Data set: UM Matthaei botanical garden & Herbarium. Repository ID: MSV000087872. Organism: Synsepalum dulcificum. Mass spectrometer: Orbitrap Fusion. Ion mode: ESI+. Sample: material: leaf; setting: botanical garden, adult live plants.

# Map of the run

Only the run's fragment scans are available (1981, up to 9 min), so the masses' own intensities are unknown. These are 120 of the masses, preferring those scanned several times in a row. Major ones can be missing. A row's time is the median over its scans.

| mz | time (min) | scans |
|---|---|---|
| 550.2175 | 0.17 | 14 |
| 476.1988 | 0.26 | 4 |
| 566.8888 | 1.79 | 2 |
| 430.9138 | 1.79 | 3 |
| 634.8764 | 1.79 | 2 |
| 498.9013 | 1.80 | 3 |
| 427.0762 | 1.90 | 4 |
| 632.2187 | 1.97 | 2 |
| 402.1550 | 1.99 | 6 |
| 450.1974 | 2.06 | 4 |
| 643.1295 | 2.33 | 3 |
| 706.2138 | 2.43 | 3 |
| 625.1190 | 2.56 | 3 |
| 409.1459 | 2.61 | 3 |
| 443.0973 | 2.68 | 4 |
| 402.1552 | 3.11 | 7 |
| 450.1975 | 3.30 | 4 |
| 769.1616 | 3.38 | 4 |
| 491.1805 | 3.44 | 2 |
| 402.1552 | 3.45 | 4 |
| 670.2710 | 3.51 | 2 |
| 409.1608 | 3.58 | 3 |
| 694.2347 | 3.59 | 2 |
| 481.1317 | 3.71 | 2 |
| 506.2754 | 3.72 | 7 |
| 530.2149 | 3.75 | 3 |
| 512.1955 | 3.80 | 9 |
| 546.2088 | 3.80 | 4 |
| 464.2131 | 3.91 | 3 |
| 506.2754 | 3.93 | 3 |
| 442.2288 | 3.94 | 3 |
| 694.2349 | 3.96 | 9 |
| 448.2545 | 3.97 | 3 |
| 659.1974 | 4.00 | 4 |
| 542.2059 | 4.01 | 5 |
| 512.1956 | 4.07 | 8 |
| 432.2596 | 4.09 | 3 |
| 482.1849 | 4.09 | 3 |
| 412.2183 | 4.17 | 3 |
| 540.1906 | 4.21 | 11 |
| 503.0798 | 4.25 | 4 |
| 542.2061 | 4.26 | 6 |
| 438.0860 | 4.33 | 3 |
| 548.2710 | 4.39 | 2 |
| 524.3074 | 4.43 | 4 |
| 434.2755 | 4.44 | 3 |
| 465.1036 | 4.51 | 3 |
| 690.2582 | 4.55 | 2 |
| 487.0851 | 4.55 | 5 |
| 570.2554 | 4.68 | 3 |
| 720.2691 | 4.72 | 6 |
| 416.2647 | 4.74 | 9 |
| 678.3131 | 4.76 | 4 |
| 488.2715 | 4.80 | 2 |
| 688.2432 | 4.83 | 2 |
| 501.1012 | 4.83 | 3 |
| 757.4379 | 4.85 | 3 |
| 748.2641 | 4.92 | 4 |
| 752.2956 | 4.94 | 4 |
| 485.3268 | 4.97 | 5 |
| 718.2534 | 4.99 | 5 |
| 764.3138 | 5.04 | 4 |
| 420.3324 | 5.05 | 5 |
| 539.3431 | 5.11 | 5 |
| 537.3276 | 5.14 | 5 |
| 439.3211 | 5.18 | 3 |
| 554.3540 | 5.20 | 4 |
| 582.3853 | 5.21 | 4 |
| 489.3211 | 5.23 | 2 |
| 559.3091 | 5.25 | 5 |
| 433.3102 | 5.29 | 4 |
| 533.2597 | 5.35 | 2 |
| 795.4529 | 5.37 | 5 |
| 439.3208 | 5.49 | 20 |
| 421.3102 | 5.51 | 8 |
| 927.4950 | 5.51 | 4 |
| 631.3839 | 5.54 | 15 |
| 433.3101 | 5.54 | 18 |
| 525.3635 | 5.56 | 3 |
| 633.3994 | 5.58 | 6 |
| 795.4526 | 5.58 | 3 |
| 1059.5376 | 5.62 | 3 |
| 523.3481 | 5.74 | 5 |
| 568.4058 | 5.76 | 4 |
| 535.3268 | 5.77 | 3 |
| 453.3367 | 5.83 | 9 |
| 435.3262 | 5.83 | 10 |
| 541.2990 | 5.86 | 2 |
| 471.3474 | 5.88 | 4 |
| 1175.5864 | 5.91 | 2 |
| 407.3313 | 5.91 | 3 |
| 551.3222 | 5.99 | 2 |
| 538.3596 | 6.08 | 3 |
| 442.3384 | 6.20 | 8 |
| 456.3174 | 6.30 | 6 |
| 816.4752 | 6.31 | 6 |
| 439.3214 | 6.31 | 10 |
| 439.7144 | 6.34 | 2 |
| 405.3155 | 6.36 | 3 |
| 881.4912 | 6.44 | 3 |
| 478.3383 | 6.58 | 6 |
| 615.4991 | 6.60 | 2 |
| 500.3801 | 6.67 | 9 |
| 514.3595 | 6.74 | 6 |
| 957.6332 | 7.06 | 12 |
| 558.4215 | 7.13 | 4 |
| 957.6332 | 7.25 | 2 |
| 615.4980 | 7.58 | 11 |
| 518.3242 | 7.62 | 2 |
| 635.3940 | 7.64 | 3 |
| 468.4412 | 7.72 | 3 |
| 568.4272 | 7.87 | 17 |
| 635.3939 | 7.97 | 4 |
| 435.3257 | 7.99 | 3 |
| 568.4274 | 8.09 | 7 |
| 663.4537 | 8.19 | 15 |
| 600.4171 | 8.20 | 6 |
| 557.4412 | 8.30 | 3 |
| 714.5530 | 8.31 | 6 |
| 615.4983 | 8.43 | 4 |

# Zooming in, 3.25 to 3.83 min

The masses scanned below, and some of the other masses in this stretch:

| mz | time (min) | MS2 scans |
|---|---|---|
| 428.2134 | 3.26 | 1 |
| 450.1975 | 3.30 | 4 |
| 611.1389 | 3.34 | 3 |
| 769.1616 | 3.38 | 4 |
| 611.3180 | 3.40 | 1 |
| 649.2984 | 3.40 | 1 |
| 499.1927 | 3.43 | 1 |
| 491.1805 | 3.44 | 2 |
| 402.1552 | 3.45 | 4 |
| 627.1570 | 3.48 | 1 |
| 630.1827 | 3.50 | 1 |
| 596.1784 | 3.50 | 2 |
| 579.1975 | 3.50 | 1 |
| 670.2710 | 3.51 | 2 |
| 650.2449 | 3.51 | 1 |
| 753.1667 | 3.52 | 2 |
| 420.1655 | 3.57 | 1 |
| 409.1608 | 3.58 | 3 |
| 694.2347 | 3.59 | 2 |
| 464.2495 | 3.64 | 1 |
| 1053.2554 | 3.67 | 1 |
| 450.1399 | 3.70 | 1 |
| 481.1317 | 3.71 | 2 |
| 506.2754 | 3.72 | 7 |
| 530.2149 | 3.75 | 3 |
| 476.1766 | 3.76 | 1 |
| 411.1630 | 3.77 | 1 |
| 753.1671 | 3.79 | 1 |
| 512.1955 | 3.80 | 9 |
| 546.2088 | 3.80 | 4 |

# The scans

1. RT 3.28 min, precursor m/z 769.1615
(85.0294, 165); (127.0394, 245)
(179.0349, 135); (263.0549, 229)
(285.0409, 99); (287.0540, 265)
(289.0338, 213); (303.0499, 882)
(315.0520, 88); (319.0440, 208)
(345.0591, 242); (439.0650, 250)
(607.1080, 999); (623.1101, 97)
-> C36H33O19+; most likely C36H32O19 as [M+H]+. No structure assigned. A better scan would help confirm this. (p = 0.81).
Fragment ions:
  85.0294 C4H5O2+
  127.0394 C6H7O3+
  179.0349 C9H7O4+
  263.0549 C13H11O6+
  289.0338 C14H9O7+
  303.0499 C15H11O7+
  439.0650 C22H15O10+
  607.1080 C30H23O14+

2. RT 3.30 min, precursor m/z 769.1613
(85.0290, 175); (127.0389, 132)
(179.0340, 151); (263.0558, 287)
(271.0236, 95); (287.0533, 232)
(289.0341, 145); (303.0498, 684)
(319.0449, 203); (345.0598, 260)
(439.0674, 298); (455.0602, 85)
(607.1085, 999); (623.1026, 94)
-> C36H33O19+; most likely C36H32O19 as [M+H]+. No structure assigned. A better scan would help confirm this. (p = 0.82).
Fragment ions:
  85.0290 C4H5O2+
  127.0389 C6H7O3+
  179.0340 C9H7O4+
  263.0558 C13H11O6+
  289.0341 C14H9O7+
  303.0498 C15H11O7+
  319.0449 C15H11O8+
  345.0598 C17H13O8+
  439.0674 C22H15O10+
  455.0602 C22H15O11+
  607.1085 C30H23O14+
  623.1026 C30H23O15+

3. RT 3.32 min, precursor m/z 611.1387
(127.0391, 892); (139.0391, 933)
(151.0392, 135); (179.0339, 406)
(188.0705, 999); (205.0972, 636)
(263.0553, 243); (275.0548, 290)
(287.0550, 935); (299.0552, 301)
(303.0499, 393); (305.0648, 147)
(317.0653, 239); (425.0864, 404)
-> Low-mass fragments fit 139.0391 C7H7O3+, 127.0391 C6H7O3+.

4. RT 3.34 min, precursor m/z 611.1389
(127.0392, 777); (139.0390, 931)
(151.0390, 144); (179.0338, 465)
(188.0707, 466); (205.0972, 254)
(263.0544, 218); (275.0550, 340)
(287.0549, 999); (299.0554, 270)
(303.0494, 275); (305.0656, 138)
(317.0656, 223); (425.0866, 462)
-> Low-mass fragments fit 139.0390 C7H7O3+, 127.0392 C6H7O3+.

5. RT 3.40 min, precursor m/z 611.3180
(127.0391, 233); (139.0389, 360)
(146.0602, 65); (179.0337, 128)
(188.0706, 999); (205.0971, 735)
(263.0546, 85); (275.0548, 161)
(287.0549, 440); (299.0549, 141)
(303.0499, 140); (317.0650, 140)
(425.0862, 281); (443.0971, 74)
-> Low-mass fragments fit 139.0389 C7H7O3+, 127.0391 C6H7O3+. Formula candidates: C30H47N2O11+, score 0.17.

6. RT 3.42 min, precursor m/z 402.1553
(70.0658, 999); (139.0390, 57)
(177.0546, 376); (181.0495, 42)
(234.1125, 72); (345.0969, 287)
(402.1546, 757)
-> Best ion formula, uncertain: C21H24NO7+. (p = 0.65).
Fragment ions:
  70.0658 C4H8N+
  139.0390 C7H7O3+
  177.0546 C10H9O3+
  181.0495 C9H9O4+
  234.1125 C13H16NO3+
  345.0969 C18H17O7+ (C3H7N lost)
  402.1546 C21H24NO7+ precursor
Ranked candidates for C21H23NO7 [M+H]+:
  Oc1cc(C2Oc3c(c(O)cc(O)c3C3CCN3C3CC3)CC2O)cc(O)c1O (in silico), p=0.11
  other, p=0.89

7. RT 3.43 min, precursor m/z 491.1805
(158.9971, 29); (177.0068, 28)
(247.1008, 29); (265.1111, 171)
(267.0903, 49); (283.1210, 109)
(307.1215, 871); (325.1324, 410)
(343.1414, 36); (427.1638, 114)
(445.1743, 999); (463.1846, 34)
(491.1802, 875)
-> Mass differences fit CH2O2 to 445.1743, CH2O2 + H2O to 427.1638. Formula candidates: C19H31N4O9S+, score 0.13.

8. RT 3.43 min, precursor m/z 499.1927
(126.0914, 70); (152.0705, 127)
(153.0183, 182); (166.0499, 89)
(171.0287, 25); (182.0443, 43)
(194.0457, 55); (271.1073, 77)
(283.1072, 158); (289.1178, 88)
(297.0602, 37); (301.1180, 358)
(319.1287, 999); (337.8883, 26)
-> C22H31N2O11+; most likely C22H30N2O11 as [M+H]+. No structure assigned. (p = 0.85).
Fragment ions:
  126.0914 C7H12NO+
  152.0705 C8H10NO2+
  153.0183 C7H5O4+
  166.0499 C8H8NO3+
  182.0443 C8H8NO4+
  194.0457 C9H8NO4+
  271.1073 C15H15N2O3+
  289.1178 C15H17N2O4+
  301.1180 C16H17N2O4+
  319.1287 C16H19N2O5+

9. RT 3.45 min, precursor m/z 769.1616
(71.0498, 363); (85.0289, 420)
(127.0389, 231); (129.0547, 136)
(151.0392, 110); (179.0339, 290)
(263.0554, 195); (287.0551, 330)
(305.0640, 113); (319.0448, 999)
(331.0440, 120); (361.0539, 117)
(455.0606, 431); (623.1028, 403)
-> C36H33O19+; most likely C36H32O19 as [M+H]+. No structure assigned. (p = 0.99). Class: Flavonoids.
Fragment ions:
  71.0498 C4H7O+
  85.0289 C4H5O2+
  127.0389 C6H7O3+
  129.0547 C6H9O3+
  151.0392 C8H7O3+
  179.0339 C9H7O4+
  263.0554 C13H11O6+
  287.0551 C15H11O6+
  319.0448 C15H11O8+
  331.0440 C16H11O8+
  455.0606 C22H15O11+
  623.1028 C30H23O15+

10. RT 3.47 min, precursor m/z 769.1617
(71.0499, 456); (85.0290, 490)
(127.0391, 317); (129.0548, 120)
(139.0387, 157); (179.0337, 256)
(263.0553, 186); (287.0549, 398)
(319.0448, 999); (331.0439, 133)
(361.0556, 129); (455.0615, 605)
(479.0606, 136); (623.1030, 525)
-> C36H33O19+; most likely C36H32O19 as [M+H]+. No structure assigned. (p = 0.99). Class: Flavonoids.
Fragment ions:
  71.0499 C4H7O+
  85.0290 C4H5O2+
  127.0391 C6H7O3+
  129.0548 C6H9O3+
  139.0387 C7H7O3+
  179.0337 C9H7O4+
  263.0553 C13H11O6+
  287.0549 C15H11O6+
  319.0448 C15H11O8+
  361.0556 C17H13O9+
  455.0615 C22H15O11+
  479.0606 C24H15O11+
  623.1030 C30H23O15+

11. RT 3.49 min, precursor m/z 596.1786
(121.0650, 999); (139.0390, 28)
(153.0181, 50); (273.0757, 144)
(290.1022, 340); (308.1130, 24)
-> Low-mass fragments fit 121.0650 C8H9O+. Formula candidates: C30H30NO12+, score 0.16.

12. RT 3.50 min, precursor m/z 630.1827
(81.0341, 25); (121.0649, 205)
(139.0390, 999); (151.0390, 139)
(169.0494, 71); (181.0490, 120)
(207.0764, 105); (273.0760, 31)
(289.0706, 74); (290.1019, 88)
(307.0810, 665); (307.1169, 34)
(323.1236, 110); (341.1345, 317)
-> Composition C30H32NO14+; not identified further. (p = 0.94). Class: Flavonoids.
Fragment ions:
  121.0649 C8H9O+
  139.0390 C7H7O3+
  151.0390 C8H7O3+
  169.0494 C8H9O4+
  181.0490 C9H9O4+
  289.0706 C15H13O6+
  290.1019 C15H16NO5+
  307.0810 C15H15O7+

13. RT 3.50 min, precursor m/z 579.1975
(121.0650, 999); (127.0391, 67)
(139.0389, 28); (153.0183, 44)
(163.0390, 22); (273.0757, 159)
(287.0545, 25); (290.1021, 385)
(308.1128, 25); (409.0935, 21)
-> Low-mass fragments fit 127.0391 C6H7O3+, 121.0650 C8H9O+. Formula candidates: C30H31N2O10+, score 0.22.

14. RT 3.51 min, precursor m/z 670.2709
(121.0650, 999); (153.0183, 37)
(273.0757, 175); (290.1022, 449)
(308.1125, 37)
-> Best ion formula, uncertain: C29H45NNaO15+. This ion alone may not settle the call. (p = 0.71).
Fragment ions:
  121.0650 C8H9O+
  273.0757 C15H13O5+
  290.1022 C15H16NO5+

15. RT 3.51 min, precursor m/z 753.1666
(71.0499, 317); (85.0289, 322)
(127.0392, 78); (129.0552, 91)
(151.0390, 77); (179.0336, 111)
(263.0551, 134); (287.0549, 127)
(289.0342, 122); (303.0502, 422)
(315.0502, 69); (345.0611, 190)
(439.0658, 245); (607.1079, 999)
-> C36H33O18+; most likely C36H32O18 as [M+H]+. No structure assigned. (p = 0.92). Class: Flavonoids.
Fragment ions:
  71.0499 C4H7O+
  85.0289 C4H5O2+
  127.0392 C6H7O3+
  129.0552 C6H9O3+
  151.0390 C8H7O3+
  179.0336 C9H7O4+
  263.0551 C13H11O6+
  287.0549 C15H11O6+
  289.0342 C14H9O7+
  303.0502 C15H11O7+
  315.0502 C16H11O7+
  345.0611 C17H13O8+
  439.0658 C22H15O10+
  607.1079 C30H23O14+

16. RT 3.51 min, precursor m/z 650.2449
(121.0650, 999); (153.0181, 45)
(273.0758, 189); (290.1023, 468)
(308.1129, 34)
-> Best ion formula, uncertain: C31H40NO14+. (p = 0.68).
Fragment ions:
  121.0650 C8H9O+
  153.0181 C7H5O4+
  273.0758 C15H13O5+
  290.1023 C15H16NO5+

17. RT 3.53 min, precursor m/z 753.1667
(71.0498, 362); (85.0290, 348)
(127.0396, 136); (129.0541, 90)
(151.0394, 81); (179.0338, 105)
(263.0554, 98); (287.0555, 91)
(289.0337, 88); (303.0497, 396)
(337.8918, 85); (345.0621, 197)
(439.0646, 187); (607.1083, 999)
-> C36H33O18+; most likely C36H32O18 as [M+H]+. No structure assigned. (p = 0.92).
Fragment ions:
  71.0498 C4H7O+
  85.0290 C4H5O2+
  127.0396 C6H7O3+
  129.0541 C6H9O3+
  151.0394 C8H7O3+
  179.0338 C9H7O4+
  263.0554 C13H11O6+
  287.0555 C15H11O6+
  289.0337 C14H9O7+
  303.0497 C15H11O7+
  345.0621 C17H13O8+
  607.1083 C30H23O14+

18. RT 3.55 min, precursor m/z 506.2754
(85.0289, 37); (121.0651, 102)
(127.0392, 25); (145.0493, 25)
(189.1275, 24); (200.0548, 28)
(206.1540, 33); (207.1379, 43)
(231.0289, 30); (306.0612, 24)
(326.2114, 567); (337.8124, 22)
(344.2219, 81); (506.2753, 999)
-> Composition C27H40NO8+; not identified further. (p = 0.98). Class: Organooxygen compounds.
Fragment ions:
  85.0289 C4H5O2+
  121.0651 C8H9O+
  127.0392 C6H7O3+
  145.0493 C6H9O4+
  189.1275 C13H17O+
  200.0548 C8H10NO5+
  206.1540 C13H20NO+
  207.1379 C13H19O2+
  231.0289 C12H7O5+
  306.0612 C14H12NO7+
  326.2114 C21H28NO2+
  344.2219 C21H30NO3+
  506.2753 C27H40NO8+ precursor

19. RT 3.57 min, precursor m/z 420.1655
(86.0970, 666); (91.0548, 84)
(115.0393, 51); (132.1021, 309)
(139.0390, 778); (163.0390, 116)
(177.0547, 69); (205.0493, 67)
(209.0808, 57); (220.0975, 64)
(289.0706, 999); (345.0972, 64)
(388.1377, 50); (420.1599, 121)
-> C21H26NO8+; most likely C21H25NO8 as [M+H]+. No structure assigned. (p = 0.91).
Fragment ions:
  86.0970 C5H12N+
  91.0548 C7H7+
  115.0393 C5H7O3+
  132.1021 C6H14NO2+
  139.0390 C7H7O3+
  163.0390 C9H7O3+
  177.0547 C10H9O3+
  205.0493 C11H9O4+
  209.0808 C11H13O4+
  220.0975 C12H14NO3+
  289.0706 C15H13O6+
  345.0972 C18H17O7+ (C3H9NO lost)

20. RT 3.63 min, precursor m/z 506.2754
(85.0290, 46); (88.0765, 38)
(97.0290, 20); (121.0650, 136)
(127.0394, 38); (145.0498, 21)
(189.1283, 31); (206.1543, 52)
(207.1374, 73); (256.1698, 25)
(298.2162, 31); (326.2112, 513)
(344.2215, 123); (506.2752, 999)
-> Composition C27H40NO8+; not identified further. (p = 0.98).
Fragment ions:
  85.0290 C4H5O2+
  88.0765 C4H10NO+
  121.0650 C8H9O+
  127.0394 C6H7O3+
  145.0498 C6H9O4+
  189.1283 C13H17O+
  206.1543 C13H20NO+
  207.1374 C13H19O2+
  256.1698 C17H22NO+
  298.2162 C20H28NO+
  326.2112 C21H28NO2+
  344.2215 C21H30NO3+
  506.2752 C27H40NO8+ precursor

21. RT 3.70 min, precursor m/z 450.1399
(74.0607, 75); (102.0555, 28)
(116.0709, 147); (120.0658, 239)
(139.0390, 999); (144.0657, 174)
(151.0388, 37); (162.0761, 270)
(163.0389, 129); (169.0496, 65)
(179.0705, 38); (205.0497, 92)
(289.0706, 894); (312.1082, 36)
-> Composition C21H24NO10+; not identified further. (p = 0.96).
Fragment ions:
  74.0607 C3H8NO+
  116.0709 C5H10NO2+
  120.0658 C4H10NO3+
  139.0390 C7H7O3+
  144.0657 C6H10NO3+
  162.0761 C6H12NO4+
  163.0389 C9H7O3+
  169.0496 C8H9O4+
  205.0497 C11H9O4+
  289.0706 C15H13O6+

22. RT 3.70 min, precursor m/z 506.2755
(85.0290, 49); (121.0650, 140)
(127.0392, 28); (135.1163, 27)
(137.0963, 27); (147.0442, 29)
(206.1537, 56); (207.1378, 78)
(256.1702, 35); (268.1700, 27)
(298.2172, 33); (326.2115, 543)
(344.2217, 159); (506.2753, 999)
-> Composition C27H40NO8+; not identified further. (p = 0.98). Class: Organooxygen compounds.
Fragment ions:
  85.0290 C4H5O2+
  121.0650 C8H9O+
  127.0392 C6H7O3+
  135.1163 C10H15+
  137.0963 C9H13O+
  147.0442 C9H7O2+
  206.1537 C13H20NO+
  207.1378 C13H19O2+
  256.1702 C17H22NO+
  268.1700 C18H22NO+
  298.2172 C20H28NO+
  326.2115 C21H28NO2+
  344.2217 C21H30NO3+
  506.2753 C27H40NO8+ precursor

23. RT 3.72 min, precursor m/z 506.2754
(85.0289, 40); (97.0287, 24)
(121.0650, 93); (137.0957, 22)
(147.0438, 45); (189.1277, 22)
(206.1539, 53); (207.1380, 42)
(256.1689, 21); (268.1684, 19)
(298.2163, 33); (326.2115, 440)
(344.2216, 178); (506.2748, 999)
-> Composition C27H40NO8+; not identified further. (p = 0.98). Class: Organooxygen compounds.
Fragment ions:
  85.0289 C4H5O2+
  97.0287 C5H5O2+
  121.0650 C8H9O+
  137.0957 C9H13O+
  147.0438 C9H7O2+
  189.1277 C13H17O+
  206.1539 C13H20NO+
  207.1380 C13H19O2+
  298.2163 C20H28NO+
  326.2115 C21H28NO2+
  344.2216 C21H30NO3+
  506.2748 C27H40NO8+ precursor

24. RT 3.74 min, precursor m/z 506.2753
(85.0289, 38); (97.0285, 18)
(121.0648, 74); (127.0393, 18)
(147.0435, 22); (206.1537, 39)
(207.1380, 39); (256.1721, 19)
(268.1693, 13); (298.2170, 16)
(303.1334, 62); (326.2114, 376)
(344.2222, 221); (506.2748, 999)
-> Composition C27H40NO8+; not identified further. (p = 0.98).
Fragment ions:
  85.0289 C4H5O2+
  97.0285 C5H5O2+
  121.0648 C8H9O+
  127.0393 C6H7O3+
  147.0435 C9H7O2+
  206.1537 C13H20NO+
  207.1380 C13H19O2+
  298.2170 C20H28NO+
  326.2114 C21H28NO2+
  344.2222 C21H30NO3+
  506.2748 C27H40NO8+ precursor

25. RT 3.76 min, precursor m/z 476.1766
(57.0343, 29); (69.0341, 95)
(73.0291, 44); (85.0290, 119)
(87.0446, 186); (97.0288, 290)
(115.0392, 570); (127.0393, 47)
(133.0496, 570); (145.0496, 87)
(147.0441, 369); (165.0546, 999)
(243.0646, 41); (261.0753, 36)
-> Level 3: related to the [M+NH4]+ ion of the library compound, O=C(O)CCc1cc2ccoc2cc1OC1OC(COC2OCC(O)(CO)C2O)C(O)C(O)C1O, with -C2H2O (-42.0106 Da). (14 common, 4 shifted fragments) Likely C20H26O12, observed as [M+NH4]+. Treat the relationship as a lead only.
Fragment ions:
  57.0343 C3H5O+
  69.0341 C4H5O+
  73.0291 C3H5O2+
  85.0290 C4H5O2+
  87.0446 C4H7O2+
  97.0288 C5H5O2+
  115.0392 C5H7O3+
  127.0393 C6H7O3+
  133.0496 C5H9O4+
  145.0496 C6H9O4+
  147.0441 C9H7O2+
  165.0546 C9H9O3+
  243.0646 C14H11O4+
  261.0753 C14H13O5+

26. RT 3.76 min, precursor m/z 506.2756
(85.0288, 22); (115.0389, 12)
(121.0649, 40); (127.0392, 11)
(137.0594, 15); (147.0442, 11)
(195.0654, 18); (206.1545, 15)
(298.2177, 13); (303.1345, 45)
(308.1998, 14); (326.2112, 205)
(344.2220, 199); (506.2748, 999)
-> Composition C27H40NO8+; not identified further. (p = 0.98). Class: Organooxygen compounds.
Fragment ions:
  85.0288 C4H5O2+
  115.0389 C5H7O3+
  121.0649 C8H9O+
  127.0392 C6H7O3+
  137.0594 C8H9O2+
  147.0442 C9H7O2+
  195.0654 C10H11O4+
  206.1545 C13H20NO+
  298.2177 C20H28NO+
  326.2112 C21H28NO2+
  344.2220 C21H30NO3+
  506.2748 C27H40NO8+ precursor

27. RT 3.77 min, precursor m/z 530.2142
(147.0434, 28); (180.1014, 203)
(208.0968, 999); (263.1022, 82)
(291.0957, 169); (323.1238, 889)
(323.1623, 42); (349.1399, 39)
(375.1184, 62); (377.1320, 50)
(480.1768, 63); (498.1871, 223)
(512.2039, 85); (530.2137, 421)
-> Ion C25H27F3N7O3+; neutral C25H26F3N7O3, RDBE 15; structure open.
Fragment ions:
  208.0968 C11H14NO3+
  291.0957 C12H14F3N2O3+
  377.1320 C20H15F2N6+
  480.1768 C24H21F3N7O+
  498.1871 C24H23F3N7O2+ (CH4O lost)
  512.2039 C25H25F3N7O2+ (H2O lost)
  530.2137 C25H27F3N7O3+ precursor

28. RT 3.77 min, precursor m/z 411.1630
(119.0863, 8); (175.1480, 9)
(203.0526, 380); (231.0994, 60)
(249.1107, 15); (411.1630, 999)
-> C18H28NaO9+; most likely C18H28O9 as [M+Na]+. No structure assigned. (p = 0.99).
Fragment ions:
  203.0526 C6H12NaO6+
  231.0994 C12H16NaO3+
  249.1107 C12H18NaO4+
  411.1630 C18H28NaO9+ precursor
Ranked candidates for C18H28O9 [M+Na]+:
  beta-Glucopyranosyl-11-hydroxyjasmonic acid, CC(C=CCC1C(=O)CCC1CC(=O)O)OC1OC(CO)C(O)C(O)C1O, p=0.10
  CC=CC(CC1C(=O)CCC1CC(=O)O)OC1OC(CO)C(O)C(O)C1O, p=0.08
  other, p=0.82

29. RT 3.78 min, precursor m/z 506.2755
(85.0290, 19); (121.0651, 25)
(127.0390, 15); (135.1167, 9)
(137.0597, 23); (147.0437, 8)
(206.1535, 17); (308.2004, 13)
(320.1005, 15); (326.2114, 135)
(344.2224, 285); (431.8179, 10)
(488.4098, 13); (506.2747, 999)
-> Composition C27H40NO8+; not identified further. (p = 0.98). Class: Organooxygen compounds.
Fragment ions:
  85.0290 C4H5O2+
  121.0651 C8H9O+
  127.0390 C6H7O3+
  137.0597 C8H9O2+
  206.1535 C13H20NO+
  308.2004 C21H26NO+
  326.2114 C21H28NO2+
  344.2224 C21H30NO3+
  506.2747 C27H40NO8+ precursor

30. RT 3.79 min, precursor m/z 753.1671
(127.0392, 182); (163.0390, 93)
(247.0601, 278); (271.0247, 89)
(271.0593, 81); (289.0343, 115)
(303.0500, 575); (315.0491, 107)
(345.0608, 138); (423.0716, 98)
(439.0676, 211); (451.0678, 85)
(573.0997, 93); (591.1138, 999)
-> Composition C36H33O18+; not identified further. (p = 0.98). Class: Flavonoids.
Fragment ions:
  127.0392 C6H7O3+
  163.0390 C9H7O3+
  247.0601 C13H11O5+
  289.0343 C14H9O7+
  303.0500 C15H11O7+
  345.0608 C17H13O8+
  423.0716 C22H15O9+
  439.0676 C22H15O10+
  451.0678 C23H15O10+
  591.1138 C30H23O13+

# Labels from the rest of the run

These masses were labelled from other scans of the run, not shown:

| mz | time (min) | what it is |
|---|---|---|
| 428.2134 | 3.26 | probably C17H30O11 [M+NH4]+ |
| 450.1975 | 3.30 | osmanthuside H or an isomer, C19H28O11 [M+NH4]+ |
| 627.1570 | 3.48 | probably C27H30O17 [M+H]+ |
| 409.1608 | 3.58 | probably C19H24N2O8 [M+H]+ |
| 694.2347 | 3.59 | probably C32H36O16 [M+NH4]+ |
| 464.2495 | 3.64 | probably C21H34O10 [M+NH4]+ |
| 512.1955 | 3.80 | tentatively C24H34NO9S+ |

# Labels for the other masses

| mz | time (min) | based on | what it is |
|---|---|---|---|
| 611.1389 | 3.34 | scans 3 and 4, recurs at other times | no label (perhaps background, or a peak's tail) |
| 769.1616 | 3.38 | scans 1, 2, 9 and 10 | probably C36H32O19 [M+H]+ |
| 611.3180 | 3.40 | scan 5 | no label |
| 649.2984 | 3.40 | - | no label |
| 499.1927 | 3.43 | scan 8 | probably C22H30N2O11 [M+H]+ |
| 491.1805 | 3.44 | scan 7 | no label |
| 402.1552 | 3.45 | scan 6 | tentatively C21H24NO7+ |
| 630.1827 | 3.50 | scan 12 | C30H32NO14+ |
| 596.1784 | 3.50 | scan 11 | no label |
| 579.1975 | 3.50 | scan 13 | no label |
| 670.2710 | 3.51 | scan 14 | tentatively C29H45NNaO15+ |
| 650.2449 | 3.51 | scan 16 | tentatively C31H40NO14+ |
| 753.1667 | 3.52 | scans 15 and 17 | probably C36H32O18 [M+H]+ |
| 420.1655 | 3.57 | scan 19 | probably C21H25NO8 [M+H]+ |
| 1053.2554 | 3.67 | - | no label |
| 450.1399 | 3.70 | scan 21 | C21H24NO10+ |
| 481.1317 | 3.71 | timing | probably [M+Na]+ of the molecule that gives 476.1766 (C20H26O12) |
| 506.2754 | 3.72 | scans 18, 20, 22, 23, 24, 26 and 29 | C27H40NO8+ |
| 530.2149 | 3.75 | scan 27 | C25H27F3N7O3+ |
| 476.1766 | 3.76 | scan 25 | probably C20H26O12 [M+NH4]+ |
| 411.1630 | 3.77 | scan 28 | probably C18H28O9 [M+Na]+ |
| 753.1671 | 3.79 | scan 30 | C36H33O18+ |
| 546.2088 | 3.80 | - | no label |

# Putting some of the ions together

- At 3.76 min, 2 masses probably come from one molecule, C20H26O12: 476.1766 [M+NH4]+ and 481.1317 [M+Na]+.